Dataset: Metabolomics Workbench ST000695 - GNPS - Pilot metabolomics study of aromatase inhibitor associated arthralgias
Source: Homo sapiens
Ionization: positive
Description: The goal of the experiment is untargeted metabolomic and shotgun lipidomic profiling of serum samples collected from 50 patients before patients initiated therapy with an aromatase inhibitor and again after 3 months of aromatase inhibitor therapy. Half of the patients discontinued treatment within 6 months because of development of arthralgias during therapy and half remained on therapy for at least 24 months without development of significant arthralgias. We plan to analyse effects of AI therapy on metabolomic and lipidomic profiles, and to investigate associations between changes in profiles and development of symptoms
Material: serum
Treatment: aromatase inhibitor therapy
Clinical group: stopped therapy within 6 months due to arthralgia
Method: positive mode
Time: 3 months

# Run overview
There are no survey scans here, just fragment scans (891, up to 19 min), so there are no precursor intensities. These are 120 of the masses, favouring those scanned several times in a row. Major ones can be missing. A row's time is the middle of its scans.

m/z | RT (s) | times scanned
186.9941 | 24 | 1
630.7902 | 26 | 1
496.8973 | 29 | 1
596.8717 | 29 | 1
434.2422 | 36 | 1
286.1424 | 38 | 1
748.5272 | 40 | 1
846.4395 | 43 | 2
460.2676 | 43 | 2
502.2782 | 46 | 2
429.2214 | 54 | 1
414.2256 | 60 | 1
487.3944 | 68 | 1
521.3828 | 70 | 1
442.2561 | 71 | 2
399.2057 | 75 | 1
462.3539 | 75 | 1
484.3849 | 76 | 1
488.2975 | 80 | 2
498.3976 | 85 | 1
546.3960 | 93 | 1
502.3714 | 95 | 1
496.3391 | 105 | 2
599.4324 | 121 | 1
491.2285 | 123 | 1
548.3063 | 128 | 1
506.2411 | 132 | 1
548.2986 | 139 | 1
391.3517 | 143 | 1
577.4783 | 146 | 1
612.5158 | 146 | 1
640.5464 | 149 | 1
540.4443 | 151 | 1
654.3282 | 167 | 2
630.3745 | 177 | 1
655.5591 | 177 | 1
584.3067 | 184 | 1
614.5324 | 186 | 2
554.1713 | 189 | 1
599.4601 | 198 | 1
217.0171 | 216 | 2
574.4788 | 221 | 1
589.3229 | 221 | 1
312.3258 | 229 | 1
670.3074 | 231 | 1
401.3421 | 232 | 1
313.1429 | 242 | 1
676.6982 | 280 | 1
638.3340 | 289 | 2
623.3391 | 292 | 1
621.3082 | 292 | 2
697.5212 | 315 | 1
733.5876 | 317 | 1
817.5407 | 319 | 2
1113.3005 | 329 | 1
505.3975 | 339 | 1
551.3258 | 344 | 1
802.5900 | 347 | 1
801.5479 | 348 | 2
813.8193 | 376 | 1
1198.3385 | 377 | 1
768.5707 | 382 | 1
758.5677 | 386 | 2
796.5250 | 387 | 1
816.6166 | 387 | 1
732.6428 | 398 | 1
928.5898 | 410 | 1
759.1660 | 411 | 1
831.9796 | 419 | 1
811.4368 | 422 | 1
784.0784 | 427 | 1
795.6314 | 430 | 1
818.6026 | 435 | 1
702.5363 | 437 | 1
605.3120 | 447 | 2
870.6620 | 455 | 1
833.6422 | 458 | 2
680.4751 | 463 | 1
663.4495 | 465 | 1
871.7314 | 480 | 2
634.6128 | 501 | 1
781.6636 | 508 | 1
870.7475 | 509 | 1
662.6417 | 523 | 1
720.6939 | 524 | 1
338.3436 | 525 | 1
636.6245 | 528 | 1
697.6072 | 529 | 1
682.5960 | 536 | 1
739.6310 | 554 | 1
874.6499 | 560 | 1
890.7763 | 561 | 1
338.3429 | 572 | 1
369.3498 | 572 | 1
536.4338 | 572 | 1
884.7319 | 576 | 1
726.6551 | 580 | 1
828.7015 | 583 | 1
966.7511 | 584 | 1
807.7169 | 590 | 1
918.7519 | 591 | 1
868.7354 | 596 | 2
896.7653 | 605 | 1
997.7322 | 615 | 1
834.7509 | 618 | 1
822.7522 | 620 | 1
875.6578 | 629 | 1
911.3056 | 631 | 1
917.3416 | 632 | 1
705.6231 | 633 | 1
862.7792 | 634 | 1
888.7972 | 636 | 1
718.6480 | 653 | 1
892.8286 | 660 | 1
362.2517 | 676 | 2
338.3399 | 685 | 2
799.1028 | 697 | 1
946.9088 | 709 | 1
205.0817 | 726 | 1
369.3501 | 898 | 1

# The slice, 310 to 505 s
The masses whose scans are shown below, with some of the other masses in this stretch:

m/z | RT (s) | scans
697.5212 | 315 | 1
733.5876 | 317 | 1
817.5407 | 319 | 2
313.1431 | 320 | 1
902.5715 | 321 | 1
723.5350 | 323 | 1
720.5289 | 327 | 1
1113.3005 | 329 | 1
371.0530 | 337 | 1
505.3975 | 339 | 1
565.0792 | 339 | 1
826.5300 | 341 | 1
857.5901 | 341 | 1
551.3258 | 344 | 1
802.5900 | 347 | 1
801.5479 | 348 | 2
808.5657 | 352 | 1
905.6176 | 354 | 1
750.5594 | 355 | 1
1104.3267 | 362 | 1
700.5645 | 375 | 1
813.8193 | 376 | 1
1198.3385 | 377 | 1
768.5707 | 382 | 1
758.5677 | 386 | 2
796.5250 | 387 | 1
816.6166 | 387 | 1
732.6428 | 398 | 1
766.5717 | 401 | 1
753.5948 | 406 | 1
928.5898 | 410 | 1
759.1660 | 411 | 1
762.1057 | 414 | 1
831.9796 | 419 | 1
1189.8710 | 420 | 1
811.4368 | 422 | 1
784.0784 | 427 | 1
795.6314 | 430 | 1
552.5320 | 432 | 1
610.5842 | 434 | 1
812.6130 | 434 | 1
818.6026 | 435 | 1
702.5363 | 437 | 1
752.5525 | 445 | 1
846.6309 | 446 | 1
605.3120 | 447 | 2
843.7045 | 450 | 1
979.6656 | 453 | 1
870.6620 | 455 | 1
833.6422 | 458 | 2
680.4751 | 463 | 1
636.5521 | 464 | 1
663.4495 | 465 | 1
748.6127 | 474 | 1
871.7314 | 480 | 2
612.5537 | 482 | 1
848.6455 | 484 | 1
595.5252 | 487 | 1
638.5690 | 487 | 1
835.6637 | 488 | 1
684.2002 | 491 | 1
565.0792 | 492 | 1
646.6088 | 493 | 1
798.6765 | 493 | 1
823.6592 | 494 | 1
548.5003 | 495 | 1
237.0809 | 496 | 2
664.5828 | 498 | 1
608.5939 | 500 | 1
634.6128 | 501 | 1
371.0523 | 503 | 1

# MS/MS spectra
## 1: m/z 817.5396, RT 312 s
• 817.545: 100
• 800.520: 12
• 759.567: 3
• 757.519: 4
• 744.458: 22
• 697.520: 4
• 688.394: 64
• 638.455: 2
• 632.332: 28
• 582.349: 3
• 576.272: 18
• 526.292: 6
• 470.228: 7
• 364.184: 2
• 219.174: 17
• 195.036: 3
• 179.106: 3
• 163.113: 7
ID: Mass differences fit NH3 to 800.520. By mass alone: 163.113 C11H15O+.

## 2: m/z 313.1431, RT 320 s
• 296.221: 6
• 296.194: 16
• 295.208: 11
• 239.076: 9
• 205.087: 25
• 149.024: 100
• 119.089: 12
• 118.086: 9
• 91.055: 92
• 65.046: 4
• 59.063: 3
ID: Likely Benzyl butyl phthalate, CCCCOC(=O)c1ccccc1C(=O)OCc1ccccc1 or a close isomer (C19H20O4, [M+H]+). A better scan would help confirm this. Estimated probability 0.83.
Peak assignments: 91.055 C7H7+ | 149.024 C8H5O3+ | 205.087 C12H13O3+

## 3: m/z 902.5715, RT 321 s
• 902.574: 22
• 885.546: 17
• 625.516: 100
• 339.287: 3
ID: C47H85NO13P+; most likely C47H81O13P as [M+NH4]+. No structure assigned. Estimated probability 1.00. Likely class: Glycerophospholipids.
Peak assignments: 885.546 C47H82O13P+ | 902.574 C47H85NO13P+ (precursor)

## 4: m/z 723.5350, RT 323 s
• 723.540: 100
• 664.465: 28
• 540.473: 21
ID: Tentatively the lipid SM 34:2;O2 (C39H77N2O6P, [M+Na]+). Estimated probability 0.55.
Peak assignments: 664.465 C36H68NNaO6P+ | 723.540 C39H77N2NaO6P+ (precursor)

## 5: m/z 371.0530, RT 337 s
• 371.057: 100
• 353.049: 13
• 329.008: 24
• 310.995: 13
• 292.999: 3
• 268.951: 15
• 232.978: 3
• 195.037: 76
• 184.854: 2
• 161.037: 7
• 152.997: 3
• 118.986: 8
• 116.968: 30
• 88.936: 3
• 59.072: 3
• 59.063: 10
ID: Reads as metal adduct ion. Estimated probability 0.78.

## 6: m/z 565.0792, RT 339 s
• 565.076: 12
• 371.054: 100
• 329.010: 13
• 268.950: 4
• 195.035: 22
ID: Formula candidates: C16H27N2O16P2+, score 0.31.

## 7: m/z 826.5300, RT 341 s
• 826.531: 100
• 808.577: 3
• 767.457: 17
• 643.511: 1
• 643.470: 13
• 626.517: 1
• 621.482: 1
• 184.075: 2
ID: Composition C46H78NNaO8P+; not identified further.

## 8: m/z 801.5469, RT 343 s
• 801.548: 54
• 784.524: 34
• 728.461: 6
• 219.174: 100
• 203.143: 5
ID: Tentatively Irganox 3114, CC(C)(C)c1cc(Cn2c(=O)n(Cc3cc(C(C)(C)C)c(O)c(C(C)(C)C)c3)c(=O)n(Cc3cc(C(C)(C)C)c(O)c(C(C)(C)C)c3)c2=O)cc(C(C)(C)C)c1O (C48H69N3O6, [M+NH4]+). Estimated probability 0.66.
Candidates for C48H69N3O6 [M+NH4]+, with the chance of each: 0.66 Irganox 3114, CC(C)(C)c1cc(Cn2c(=O)n(Cc3cc(C(C)(C)C)c(O)c(C(C)(C)C)c3)c(=O)n(Cc3cc(C(C)(C)C)c(O)c(C(C)(C)C)c3)c2=O)cc(C(C)(C)C)c1O | 0.34 not listed
Peak assignments: 203.143 C14H19O+ | 219.174 C15H23O+ | 728.461 C44H62N3O6+ | 784.524 C48H70N3O6+ | 801.548 C48H73N4O6+ (precursor)

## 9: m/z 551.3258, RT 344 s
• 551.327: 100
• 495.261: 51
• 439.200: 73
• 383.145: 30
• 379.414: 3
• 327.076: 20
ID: Ion formula probably C34H48O4P+. Another ion of the same compound would help confirm this.

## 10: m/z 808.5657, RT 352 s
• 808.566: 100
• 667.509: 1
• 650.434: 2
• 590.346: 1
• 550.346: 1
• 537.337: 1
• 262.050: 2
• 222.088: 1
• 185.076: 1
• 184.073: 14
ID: C42H83NO11P+; most likely C42H82NO11P as [M+H]+. No structure assigned. Estimated probability 0.83.
Peak assignments: 184.073 C5H15NO4P+ | 222.088 C8H17NO4P+ | 667.509 C39H72O6P+ | 808.566 C42H83NO11P+ (precursor)

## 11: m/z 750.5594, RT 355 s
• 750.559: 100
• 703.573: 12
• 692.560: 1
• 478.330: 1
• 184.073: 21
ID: Formula candidates: C40H81NO9P+, score 0.59. Top candidate: [M+H]+ of C40H80NO9P. Assuming C40H81NO9P+: assigned ions: 692.560 C38H79NO7P+, 478.330 C24H49NO6P+, 184.073 C5H15NO4P+.

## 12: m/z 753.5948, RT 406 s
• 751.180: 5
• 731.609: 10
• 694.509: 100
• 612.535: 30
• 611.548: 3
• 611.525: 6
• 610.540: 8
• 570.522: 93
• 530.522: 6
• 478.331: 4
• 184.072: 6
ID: Formula candidates: C43H81N2O8+, score 0.11.

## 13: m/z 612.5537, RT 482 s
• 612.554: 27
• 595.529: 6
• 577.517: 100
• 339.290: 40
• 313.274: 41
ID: The fragments point to diacylglycerol: DG 16:0_18:1, C37H70O5, [M+NH4]+.
Peak assignments: 313.274 C19H37O3+ | 339.290 C21H39O3+ | 577.517 C37H69O4+ | 595.529 C37H71O5+ | 612.554 C37H74NO5+ (precursor)

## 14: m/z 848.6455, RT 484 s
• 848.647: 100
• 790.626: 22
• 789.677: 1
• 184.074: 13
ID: Level 3: PC O-42:6 | C50H90NO7P | [M+H]+.
Peak assignments: 184.074 C5H15NO4P+ | 790.626 C48H87O6P+• | 848.647 C50H91NO7P+ (precursor)

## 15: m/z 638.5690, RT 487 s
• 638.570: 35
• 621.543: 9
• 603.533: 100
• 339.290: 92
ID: DG 18:1_18:1, C39H72O5, [M+NH4]+; diacylglycerol by its class-specific fragments.
Peak assignments: 339.290 C21H39O3+ | 603.533 C39H71O4+ | 621.543 C39H73O5+ | 638.570 C39H76NO5+ (precursor)

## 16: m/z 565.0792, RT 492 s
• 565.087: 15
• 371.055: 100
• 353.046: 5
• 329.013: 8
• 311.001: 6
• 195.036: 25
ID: Formula candidates: C17H26O19P+, score 0.12.

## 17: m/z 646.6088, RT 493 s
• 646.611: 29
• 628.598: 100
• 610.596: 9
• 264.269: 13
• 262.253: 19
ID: Composition C42H80NO3+; not identified further. A better scan would help confirm this.

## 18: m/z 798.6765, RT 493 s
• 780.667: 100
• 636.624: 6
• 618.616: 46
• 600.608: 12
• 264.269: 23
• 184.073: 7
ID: C47H92NO8+; most likely C47H91NO8 as [M+H]+. No structure assigned. Estimated probability 1.00.
Peak assignments: 264.269 C18H34N+ | 600.608 C41H78NO+ | 618.616 C41H80NO2+ | 780.667 C47H90NO7+

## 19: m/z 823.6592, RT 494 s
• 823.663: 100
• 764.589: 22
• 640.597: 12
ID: Lipid SM 41:1;O2 (C46H93N2O6P, [M+Na]+); chains and positions are not fixed. Estimated probability 0.95.
Peak assignments: 764.589 C43H84NNaO6P+ | 823.663 C46H93N2NaO6P+ (precursor)

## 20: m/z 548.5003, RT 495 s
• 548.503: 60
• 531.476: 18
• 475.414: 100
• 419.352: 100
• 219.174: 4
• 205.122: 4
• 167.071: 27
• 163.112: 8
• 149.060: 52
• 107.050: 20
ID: Composition C35H66NO3+; not identified further. Estimated probability 1.00.
Peak assignments: 107.050 C7H7O+ | 149.060 C9H9O2+ | 163.112 C11H15O+ | 167.071 C9H11O3+ | 205.122 C13H17O2+ | 219.174 C15H23O+ | 419.352 C27H47O3+ | 475.414 C31H55O3+ | 531.476 C35H63O3+ | 548.503 C35H66NO3+ (precursor)

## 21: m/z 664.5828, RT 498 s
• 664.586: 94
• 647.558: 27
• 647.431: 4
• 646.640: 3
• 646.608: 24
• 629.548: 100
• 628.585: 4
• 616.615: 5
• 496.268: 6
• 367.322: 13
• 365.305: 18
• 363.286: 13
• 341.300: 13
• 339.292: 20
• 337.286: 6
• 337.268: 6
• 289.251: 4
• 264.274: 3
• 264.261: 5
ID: Ion formula probably C41H78NO5+.
Peak assignments: 339.292 C21H39O3+ | 365.305 C23H41O3+ | 367.322 C23H43O3+ | 629.548 C41H73O4+ | 647.558 C41H75O5+ | 664.586 C41H78NO5+ (precursor)

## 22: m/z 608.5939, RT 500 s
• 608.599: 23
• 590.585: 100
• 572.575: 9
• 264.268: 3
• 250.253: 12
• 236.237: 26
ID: Tentatively the lipid Cer 39:1;O2 (C39H77NO3, [M+H]+). Estimated probability 0.62.
Peak assignments: 236.237 C16H30N+ | 250.253 C17H32N+ | 572.575 C39H74NO+ | 590.585 C39H76NO2+ | 608.599 C39H78NO3+ (precursor)

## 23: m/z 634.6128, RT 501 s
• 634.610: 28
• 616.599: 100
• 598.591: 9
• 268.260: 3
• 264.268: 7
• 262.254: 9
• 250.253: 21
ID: C41H80NO3+; most likely C41H79NO3 as [M+H]+. No structure assigned. Estimated probability 0.99. Likely class: Sphingolipids.
Peak assignments: 250.253 C17H32N+ | 262.254 C18H32N+ | 264.268 C18H34N+ | 598.591 C41H76NO+ | 616.599 C41H78NO2+ | 634.610 C41H80NO3+ (precursor)

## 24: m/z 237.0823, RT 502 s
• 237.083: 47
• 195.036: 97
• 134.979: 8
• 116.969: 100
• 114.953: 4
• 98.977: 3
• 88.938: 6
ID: Reads as inorganic or metal-containing ion. Estimated probability 0.93.

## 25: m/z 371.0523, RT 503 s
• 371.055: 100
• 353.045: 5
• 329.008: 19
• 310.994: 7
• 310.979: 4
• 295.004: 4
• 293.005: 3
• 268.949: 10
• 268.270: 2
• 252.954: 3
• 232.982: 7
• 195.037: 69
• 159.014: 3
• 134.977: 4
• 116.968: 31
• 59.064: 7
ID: Reads as metal adduct ion. Estimated probability 0.78.

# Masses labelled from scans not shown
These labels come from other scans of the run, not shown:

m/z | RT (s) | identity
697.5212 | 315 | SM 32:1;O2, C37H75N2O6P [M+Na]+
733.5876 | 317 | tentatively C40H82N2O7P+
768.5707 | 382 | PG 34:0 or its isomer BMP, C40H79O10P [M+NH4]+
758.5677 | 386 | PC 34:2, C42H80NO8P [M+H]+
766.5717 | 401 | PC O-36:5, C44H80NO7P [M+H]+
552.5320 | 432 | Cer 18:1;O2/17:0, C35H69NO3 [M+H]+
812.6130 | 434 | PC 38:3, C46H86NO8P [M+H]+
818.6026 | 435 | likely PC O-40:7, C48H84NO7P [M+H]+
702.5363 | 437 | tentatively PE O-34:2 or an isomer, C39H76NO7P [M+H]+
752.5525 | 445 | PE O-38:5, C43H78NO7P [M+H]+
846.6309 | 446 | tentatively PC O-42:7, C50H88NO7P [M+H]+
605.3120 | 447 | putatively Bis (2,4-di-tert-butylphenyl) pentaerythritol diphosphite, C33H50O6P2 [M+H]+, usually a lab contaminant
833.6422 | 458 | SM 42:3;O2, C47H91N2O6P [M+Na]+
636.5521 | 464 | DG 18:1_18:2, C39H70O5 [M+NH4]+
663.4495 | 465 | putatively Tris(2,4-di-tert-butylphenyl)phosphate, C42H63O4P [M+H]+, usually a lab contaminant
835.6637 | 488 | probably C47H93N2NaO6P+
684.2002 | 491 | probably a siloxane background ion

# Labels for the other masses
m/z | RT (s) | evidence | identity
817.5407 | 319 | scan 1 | unknown
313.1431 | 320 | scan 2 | likely Benzyl butyl phthalate or an isomer, C19H20O4 [M+H]+, usually a lab contaminant
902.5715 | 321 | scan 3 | probably C47H81O13P [M+NH4]+
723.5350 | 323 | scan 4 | tentatively SM 34:2;O2, C39H77N2O6P [M+Na]+
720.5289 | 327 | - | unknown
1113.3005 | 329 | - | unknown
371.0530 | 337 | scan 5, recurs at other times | probably a metal adduct ion (perhaps background, or a peak's tail)
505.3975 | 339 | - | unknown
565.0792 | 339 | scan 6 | unknown
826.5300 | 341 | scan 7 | probably C46H78NNaO8P+
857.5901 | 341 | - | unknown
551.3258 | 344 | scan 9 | tentatively C34H48O4P+
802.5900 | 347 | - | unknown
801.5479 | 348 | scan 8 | tentatively Irganox 3114, C48H69N3O6 [M+NH4]+, usually a lab contaminant
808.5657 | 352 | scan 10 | probably C42H82NO11P [M+H]+
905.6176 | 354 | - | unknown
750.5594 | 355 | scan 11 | unknown
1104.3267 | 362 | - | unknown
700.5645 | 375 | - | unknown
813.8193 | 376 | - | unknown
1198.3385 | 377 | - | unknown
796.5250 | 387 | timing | probably [M+K]+ of the molecule that gives 758.5677 (PC 34:2)
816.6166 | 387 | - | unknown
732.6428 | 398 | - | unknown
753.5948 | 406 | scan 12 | unknown
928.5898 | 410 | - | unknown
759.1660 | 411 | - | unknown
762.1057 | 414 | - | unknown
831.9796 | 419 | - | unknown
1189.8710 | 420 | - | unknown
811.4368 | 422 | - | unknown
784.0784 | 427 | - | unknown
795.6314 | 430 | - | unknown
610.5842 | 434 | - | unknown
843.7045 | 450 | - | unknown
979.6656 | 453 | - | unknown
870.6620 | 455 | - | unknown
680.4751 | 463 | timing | probably [M+NH4]+ of the molecule that gives 663.4495 (putatively Tris(2,4-di-tert-butylphenyl)phosphate), usually a lab contaminant
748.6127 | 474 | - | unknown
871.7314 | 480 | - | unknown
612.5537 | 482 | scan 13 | DG 16:0_18:1, C37H70O5 [M+NH4]+
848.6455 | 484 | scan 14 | PC O-42:6, C50H90NO7P [M+H]+
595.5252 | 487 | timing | probably [M+H]+ of the molecule that gives 612.5537 (DG 16:0_18:1)
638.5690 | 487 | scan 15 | DG 18:1_18:1, C39H72O5 [M+NH4]+
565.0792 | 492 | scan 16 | unknown
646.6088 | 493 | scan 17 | probably C42H80NO3+
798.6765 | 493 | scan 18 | probably C47H91NO8 [M+H]+
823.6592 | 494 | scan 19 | SM 41:1;O2, C46H93N2O6P [M+Na]+
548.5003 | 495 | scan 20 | C35H66NO3+
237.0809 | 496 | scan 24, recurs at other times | probably an inorganic or metal-containing ion (perhaps background, or a peak's tail)
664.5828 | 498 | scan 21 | tentatively C41H78NO5+
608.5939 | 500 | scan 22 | tentatively Cer 39:1;O2, C39H77NO3 [M+H]+
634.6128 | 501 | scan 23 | probably C41H79NO3 [M+H]+
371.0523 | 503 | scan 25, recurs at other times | probably a metal adduct ion (perhaps background, or a peak's tail)

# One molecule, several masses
- At 386 s, 2 masses probably come from one molecule, PC 34:2 (C42H80NO8P): 758.5677 [M+H]+ and 796.5250 [M+K]+.
- At 465 s, 2 masses probably come from one molecule, putatively Tris(2,4-di-tert-butylphenyl)phosphate (C42H63O4P), usually a lab contaminant: 663.4495 [M+H]+ and 680.4751 [M+NH4]+.
- At 482 s, 2 masses probably come from one molecule, DG 16:0_18:1 (C37H70O5): 612.5537 [M+NH4]+ and 595.5252 [M+H]+.